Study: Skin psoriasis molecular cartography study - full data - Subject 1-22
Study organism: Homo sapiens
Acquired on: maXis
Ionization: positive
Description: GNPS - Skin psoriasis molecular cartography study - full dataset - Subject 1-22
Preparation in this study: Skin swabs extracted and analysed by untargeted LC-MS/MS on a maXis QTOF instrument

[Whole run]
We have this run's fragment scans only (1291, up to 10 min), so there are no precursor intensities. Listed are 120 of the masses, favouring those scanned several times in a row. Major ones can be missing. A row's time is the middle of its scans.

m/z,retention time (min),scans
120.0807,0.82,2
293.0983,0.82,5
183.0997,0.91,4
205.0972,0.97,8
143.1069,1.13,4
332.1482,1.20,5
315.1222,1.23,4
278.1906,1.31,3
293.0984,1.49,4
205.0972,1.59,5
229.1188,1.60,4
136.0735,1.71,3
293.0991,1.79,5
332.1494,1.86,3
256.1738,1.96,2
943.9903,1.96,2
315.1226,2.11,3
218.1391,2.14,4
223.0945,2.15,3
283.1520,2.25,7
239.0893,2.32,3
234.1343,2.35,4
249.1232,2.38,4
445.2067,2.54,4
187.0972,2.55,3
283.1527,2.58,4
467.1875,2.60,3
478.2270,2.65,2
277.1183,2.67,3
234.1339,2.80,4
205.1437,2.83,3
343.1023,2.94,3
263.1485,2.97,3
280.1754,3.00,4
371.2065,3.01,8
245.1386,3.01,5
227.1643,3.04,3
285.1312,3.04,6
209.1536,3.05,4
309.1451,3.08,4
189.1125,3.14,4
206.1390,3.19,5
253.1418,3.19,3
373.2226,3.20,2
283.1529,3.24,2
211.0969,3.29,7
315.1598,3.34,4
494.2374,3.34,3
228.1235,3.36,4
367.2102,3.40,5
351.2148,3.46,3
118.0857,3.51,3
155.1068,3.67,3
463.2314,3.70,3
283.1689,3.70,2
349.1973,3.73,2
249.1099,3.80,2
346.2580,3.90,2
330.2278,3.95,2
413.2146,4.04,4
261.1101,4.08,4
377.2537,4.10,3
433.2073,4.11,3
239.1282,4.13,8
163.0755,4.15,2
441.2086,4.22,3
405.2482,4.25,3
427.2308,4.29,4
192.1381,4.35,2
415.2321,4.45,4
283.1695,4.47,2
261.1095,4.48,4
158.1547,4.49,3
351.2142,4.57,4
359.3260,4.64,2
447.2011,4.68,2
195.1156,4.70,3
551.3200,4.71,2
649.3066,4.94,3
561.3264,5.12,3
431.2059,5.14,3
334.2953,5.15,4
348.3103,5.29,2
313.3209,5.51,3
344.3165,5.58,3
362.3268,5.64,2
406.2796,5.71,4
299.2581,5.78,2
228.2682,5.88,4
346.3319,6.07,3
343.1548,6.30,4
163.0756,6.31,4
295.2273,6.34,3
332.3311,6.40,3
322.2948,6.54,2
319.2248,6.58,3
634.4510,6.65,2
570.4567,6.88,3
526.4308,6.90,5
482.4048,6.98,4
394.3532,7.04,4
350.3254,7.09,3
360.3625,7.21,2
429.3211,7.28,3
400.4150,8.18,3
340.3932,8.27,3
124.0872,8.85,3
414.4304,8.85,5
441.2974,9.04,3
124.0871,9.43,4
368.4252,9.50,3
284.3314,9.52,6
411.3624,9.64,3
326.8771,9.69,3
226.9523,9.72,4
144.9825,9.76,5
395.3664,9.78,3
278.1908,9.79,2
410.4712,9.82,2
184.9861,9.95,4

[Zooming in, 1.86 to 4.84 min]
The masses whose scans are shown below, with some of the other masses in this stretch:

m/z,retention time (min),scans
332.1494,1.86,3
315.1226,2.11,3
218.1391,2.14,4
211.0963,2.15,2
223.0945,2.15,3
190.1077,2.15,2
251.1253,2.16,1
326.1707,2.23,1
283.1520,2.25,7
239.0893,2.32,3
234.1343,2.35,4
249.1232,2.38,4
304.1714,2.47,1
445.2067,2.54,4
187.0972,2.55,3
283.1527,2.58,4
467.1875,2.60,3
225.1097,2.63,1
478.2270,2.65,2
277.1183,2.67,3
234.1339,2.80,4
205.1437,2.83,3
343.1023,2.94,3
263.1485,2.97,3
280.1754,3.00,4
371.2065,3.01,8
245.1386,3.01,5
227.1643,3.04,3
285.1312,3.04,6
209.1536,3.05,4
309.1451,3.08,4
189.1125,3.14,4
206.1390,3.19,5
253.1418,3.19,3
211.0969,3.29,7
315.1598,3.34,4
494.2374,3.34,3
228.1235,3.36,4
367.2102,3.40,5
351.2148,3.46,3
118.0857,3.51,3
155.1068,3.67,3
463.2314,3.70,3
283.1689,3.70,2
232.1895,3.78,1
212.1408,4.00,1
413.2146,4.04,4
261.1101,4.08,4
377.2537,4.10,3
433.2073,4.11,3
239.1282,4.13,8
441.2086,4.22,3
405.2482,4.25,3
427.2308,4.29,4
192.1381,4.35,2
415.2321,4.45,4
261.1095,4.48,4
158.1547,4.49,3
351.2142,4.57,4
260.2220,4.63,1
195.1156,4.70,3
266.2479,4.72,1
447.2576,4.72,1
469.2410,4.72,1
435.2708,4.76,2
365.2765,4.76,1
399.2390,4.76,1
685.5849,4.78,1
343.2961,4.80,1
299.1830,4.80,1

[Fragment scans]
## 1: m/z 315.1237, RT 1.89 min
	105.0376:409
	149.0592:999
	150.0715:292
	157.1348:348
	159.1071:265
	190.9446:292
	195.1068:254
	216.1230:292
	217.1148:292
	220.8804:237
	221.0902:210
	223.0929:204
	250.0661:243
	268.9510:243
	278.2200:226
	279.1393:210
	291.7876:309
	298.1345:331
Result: Ion formula probably C18H19O5+. This ion alone may not settle the call. Some main peaks are unassigned, so the spectrum may be mixed.

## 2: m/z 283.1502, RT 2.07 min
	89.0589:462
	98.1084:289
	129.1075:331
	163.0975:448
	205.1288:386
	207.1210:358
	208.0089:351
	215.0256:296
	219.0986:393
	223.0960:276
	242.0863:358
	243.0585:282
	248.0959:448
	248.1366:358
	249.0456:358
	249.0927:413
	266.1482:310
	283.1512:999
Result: Ion formula probably C13H24NaO5+. The call may need more than this one scan.

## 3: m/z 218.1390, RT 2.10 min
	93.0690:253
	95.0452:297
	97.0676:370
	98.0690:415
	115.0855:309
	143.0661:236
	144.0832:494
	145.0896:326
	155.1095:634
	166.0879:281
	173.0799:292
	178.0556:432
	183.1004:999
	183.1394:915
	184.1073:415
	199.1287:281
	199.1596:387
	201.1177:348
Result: Ion formula probably C10H20NO4+. Some main peaks are unassigned, so the spectrum may be mixed.

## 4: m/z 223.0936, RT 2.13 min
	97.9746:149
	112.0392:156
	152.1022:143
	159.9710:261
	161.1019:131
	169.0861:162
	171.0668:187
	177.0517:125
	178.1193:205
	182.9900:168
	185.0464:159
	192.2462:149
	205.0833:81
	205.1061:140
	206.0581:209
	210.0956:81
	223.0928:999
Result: Ion formula probably C10H16NaO4+. A better scan would help confirm this. Some main peaks are unassigned, so the spectrum may be mixed.

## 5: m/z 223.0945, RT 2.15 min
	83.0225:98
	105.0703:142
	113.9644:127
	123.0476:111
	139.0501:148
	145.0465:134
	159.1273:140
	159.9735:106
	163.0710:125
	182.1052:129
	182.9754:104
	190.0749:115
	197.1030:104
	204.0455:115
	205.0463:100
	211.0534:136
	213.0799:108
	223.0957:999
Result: Ion formula probably C10H16NaO4+. A better scan would help confirm this. Some main peaks are unassigned, so the spectrum may be mixed.

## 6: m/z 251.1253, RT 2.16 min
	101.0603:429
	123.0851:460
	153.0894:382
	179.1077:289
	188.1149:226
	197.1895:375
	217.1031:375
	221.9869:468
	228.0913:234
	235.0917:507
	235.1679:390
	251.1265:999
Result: The ion is C12H20NaO4+. This ion alone may not settle the call. Some main peaks are unassigned, so the spectrum may be mixed.

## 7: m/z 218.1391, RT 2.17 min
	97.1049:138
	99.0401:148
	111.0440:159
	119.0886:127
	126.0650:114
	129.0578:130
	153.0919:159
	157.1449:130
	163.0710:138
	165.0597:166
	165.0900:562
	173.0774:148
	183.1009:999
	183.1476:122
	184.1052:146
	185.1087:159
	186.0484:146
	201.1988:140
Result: The ion is C10H20NO4+.

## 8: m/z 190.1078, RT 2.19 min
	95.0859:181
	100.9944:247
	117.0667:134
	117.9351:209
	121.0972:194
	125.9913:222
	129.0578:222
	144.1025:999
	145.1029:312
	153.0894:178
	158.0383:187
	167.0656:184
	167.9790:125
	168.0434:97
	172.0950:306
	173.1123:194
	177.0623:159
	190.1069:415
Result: Ion formula probably C8H16NO4+.

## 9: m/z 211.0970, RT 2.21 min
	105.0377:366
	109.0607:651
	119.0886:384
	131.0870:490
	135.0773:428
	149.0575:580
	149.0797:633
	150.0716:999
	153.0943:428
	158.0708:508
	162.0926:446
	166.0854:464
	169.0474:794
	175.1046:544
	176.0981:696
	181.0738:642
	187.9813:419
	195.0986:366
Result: Ion formula probably C11H15O4+. A better scan would help confirm this. Some main peaks are unassigned, so the spectrum may be mixed.

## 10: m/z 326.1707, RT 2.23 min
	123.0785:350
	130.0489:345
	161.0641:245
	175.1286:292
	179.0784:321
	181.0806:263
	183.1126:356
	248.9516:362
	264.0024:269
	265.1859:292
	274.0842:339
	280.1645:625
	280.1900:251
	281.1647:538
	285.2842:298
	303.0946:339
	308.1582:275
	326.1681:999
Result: Ion formula probably C15H24N3O5+. A better scan would help confirm this.

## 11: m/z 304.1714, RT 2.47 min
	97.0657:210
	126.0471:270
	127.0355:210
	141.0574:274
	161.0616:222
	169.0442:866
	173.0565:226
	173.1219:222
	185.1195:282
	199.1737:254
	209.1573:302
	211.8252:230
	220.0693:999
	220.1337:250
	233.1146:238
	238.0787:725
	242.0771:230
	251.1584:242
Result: Small ions: 97.0657 C6H9O+.

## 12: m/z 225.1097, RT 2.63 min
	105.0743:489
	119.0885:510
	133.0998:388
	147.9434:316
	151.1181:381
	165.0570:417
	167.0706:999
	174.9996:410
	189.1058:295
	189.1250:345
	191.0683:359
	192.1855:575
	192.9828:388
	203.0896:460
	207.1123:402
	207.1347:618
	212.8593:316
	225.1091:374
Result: Ion formula probably C10H18NaO4+. The call may need more than this one scan. Some main peaks are unassigned, so the spectrum may be mixed.

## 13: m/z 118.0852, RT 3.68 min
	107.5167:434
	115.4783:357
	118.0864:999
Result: Ion formula probably C5H12NO2+. A better scan would help confirm this.

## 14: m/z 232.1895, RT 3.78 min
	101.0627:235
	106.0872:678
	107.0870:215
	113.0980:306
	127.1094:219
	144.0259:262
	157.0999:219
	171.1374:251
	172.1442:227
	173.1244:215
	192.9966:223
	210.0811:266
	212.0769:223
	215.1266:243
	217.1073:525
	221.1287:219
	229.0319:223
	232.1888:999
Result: Ion formula probably C12H26NO3+. Some main peaks are unassigned, so the spectrum may be mixed.

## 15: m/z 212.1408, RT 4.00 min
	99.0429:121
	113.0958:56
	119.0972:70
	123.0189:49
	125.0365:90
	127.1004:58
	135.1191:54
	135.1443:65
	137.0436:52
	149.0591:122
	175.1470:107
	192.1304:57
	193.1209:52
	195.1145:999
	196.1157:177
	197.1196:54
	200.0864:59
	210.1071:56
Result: Neutral losses: NH3 to 195.1145. Formula candidates: C8H23NO3P+, score 0.74. Under C8H23NO3P+: fragments: 195.1145 C8H20O3P+, 125.0365 C3H10O3P+.

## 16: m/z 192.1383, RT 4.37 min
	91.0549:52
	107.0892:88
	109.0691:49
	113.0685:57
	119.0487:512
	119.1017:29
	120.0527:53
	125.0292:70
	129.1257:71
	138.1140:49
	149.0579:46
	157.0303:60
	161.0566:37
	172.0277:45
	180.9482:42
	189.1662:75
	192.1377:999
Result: The ion is C12H18NO+. Confidence 0.98.
Annotated peaks: m/z 192.1377 C12H18NO+ precursor | m/z 119.0487 C8H7O+ (C4H11N lost) | m/z 91.0549 C7H7+

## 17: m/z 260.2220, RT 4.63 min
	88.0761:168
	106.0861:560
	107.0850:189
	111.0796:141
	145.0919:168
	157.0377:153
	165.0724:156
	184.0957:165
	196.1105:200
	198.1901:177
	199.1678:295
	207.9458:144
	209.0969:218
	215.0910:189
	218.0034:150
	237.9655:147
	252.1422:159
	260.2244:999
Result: Small ions: 106.0861 C4H12NO2+, 88.0761 C4H10NO+.

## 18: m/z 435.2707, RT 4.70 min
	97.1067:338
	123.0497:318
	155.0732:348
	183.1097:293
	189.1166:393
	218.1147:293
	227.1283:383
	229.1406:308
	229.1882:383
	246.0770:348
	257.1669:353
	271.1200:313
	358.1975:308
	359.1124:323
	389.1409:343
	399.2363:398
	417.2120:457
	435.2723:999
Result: Ion formula probably C23H40NaO6+. This ion alone may not settle the call. Some main peaks are unassigned, so the spectrum may be mixed.

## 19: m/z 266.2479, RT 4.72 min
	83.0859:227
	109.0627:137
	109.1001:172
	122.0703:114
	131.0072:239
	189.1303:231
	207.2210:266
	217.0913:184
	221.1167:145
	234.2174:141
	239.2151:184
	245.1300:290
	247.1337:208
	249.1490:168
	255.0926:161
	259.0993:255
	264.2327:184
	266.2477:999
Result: Ion formula probably C17H32NO+. A better scan would help confirm this. Some main peaks are unassigned, so the spectrum may be mixed.

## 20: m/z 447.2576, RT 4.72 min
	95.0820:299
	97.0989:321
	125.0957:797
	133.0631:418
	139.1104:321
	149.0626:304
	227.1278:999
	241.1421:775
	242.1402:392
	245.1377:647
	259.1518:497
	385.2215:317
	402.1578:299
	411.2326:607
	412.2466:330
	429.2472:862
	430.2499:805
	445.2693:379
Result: Ion formula probably C22H39O9+. A better scan would help confirm this.

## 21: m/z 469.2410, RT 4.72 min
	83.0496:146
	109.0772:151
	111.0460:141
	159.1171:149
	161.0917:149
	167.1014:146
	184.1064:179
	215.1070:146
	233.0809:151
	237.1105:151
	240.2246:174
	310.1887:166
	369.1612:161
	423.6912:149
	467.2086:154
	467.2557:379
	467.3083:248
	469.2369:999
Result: Ion formula probably C22H38NaO9+. This ion alone may not settle the call.

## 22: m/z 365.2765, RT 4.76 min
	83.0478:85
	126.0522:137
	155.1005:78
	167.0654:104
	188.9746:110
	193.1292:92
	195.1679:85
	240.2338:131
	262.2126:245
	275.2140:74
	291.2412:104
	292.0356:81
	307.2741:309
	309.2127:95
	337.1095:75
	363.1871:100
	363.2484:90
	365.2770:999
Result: [M+Na]+ of C19H38N2O3; a weak lead is Lauramidopropyl betaine, CCCCCCCCCCCC(=O)NCCC[N+](C)(C)CC(=O)[O-] or something close to it.

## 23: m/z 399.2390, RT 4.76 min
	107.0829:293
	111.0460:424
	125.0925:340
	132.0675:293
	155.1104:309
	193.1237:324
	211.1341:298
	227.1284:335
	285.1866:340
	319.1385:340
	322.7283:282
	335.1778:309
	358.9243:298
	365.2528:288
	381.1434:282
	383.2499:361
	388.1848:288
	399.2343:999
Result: Ion formula probably C21H35O7+. A better scan would help confirm this. Some main peaks are unassigned, so the spectrum may be mixed.

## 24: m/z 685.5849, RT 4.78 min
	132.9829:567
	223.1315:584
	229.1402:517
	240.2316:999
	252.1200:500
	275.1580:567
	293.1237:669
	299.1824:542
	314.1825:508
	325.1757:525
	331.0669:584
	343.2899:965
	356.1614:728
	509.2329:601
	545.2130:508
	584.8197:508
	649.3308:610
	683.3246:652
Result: Appears at about the same time as scan 22, and the two masses fit one molecule, C19H38N2O3, as [M+Na]+ there and [2M+H]+ here. The ion is then C38H77N4O6+.

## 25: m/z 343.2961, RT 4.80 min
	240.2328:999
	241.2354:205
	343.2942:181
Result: Comes out with scan 22, and together they fit one molecule, C19H38N2O3, as [M+Na]+ there and [M+H]+ here. The ion is then C19H39N2O3+.
Annotated peaks: m/z 343.2942 C19H39N2O3+ precursor | m/z 240.2328 C15H30NO+

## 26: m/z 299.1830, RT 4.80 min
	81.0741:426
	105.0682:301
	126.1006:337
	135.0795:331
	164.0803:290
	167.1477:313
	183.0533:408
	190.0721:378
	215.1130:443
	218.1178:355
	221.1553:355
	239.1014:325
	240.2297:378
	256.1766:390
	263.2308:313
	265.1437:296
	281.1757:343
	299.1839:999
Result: Neutral losses: HNCO to 256.1766.

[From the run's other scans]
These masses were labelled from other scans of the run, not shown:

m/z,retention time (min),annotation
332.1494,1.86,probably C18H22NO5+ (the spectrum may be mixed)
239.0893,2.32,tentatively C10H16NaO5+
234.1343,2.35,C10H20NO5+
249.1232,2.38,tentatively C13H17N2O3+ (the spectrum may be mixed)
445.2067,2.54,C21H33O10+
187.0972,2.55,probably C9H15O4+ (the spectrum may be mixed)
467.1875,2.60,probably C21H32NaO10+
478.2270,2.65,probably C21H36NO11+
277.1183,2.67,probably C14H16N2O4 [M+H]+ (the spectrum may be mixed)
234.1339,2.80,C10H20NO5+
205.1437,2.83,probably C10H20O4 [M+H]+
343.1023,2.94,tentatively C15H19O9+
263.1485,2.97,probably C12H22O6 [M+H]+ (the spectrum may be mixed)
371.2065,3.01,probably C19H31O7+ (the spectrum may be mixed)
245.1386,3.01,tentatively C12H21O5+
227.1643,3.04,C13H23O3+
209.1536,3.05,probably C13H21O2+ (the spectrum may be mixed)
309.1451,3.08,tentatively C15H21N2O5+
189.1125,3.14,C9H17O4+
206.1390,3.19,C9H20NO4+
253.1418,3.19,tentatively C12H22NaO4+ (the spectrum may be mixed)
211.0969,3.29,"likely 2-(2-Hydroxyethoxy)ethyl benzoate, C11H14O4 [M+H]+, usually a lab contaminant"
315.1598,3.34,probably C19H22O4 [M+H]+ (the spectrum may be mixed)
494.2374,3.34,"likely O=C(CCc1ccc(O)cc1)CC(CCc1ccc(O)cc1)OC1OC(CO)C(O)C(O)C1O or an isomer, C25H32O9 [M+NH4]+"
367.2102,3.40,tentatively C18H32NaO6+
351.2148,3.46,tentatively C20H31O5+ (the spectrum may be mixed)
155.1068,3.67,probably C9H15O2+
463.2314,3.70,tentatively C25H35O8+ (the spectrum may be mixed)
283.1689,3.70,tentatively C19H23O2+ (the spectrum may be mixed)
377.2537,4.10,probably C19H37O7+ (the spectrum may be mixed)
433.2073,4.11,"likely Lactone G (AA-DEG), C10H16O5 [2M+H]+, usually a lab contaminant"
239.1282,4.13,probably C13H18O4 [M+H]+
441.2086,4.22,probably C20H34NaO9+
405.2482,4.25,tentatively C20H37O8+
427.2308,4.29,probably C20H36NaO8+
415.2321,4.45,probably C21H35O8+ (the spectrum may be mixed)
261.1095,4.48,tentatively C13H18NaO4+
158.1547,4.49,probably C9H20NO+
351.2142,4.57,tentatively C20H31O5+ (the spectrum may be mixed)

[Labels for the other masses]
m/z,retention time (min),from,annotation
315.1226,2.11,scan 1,tentatively C18H19O5+ (the spectrum may be mixed)
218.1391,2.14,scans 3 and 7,tentatively C10H20NO4+ (the spectrum may be mixed)
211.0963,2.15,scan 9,tentatively C11H15O4+ (the spectrum may be mixed)
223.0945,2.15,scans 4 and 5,tentatively C10H16NaO4+ (the spectrum may be mixed)
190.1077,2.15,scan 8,tentatively C8H16NO4+
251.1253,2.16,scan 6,probably C12H20NaO4+ (the spectrum may be mixed)
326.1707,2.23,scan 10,tentatively C15H24N3O5+
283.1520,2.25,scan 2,tentatively C13H24NaO5+
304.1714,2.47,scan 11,unassigned
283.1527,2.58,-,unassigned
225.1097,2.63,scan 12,tentatively C10H18NaO4+ (the spectrum may be mixed)
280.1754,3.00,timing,probably [M+NH4]+ of the molecule that gives 263.1485 (C12H22O6)
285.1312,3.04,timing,probably [M+Na]+ of the molecule that gives 263.1485 (C12H22O6)
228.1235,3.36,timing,"probably [M+NH4]+ of the molecule that gives 211.0969 (likely 2-(2-Hydroxyethoxy)ethyl benzoate), usually a lab contaminant"
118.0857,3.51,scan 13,tentatively C5H12NO2+
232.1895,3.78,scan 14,tentatively C12H26NO3+ (the spectrum may be mixed)
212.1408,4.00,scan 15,unassigned
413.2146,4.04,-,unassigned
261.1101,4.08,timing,probably [M+Na]+ of the molecule that gives 239.1282 (C13H18O4)
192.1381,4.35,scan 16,C12H18NO+
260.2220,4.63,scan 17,unassigned
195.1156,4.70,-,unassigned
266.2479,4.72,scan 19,tentatively C17H32NO+ (the spectrum may be mixed)
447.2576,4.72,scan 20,tentatively C22H39O9+
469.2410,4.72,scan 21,tentatively C22H38NaO9+
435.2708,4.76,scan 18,tentatively C23H40NaO6+ (the spectrum may be mixed)
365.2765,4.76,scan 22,"tentatively Lauramidopropyl betaine or an isomer, C19H38N2O3 [M+Na]+, usually a lab contaminant"
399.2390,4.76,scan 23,tentatively C21H35O7+ (the spectrum may be mixed)
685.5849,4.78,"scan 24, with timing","probably [2M+H]+ of the molecule that gives 365.2765 (tentatively Lauramidopropyl betaine or an isomer), usually a lab contaminant"
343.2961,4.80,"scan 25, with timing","probably [M+H]+ of the molecule that gives 365.2765 (tentatively Lauramidopropyl betaine or an isomer), usually a lab contaminant"
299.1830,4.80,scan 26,unassigned

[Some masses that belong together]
- At 2.97 min, 3 masses probably come from one molecule, C12H22O6: 263.1485 [M+H]+, 285.1312 [M+Na]+ and 280.1754 [M+NH4]+.
- At 3.29 min, 2 masses probably come from one molecule, likely 2-(2-Hydroxyethoxy)ethyl benzoate (C11H14O4), usually a lab contaminant: 211.0969 [M+H]+ and 228.1235 [M+NH4]+.
- At 4.13 min, 2 masses probably come from one molecule, C13H18O4: 239.1282 [M+H]+ and 261.1101 [M+Na]+.
- At 4.76 min, 3 masses probably come from one molecule, tentatively Lauramidopropyl betaine or an isomer (C19H38N2O3), usually a lab contaminant: 365.2765 [M+Na]+, 343.2961 [M+H]+ and 685.5849 [2M+H]+.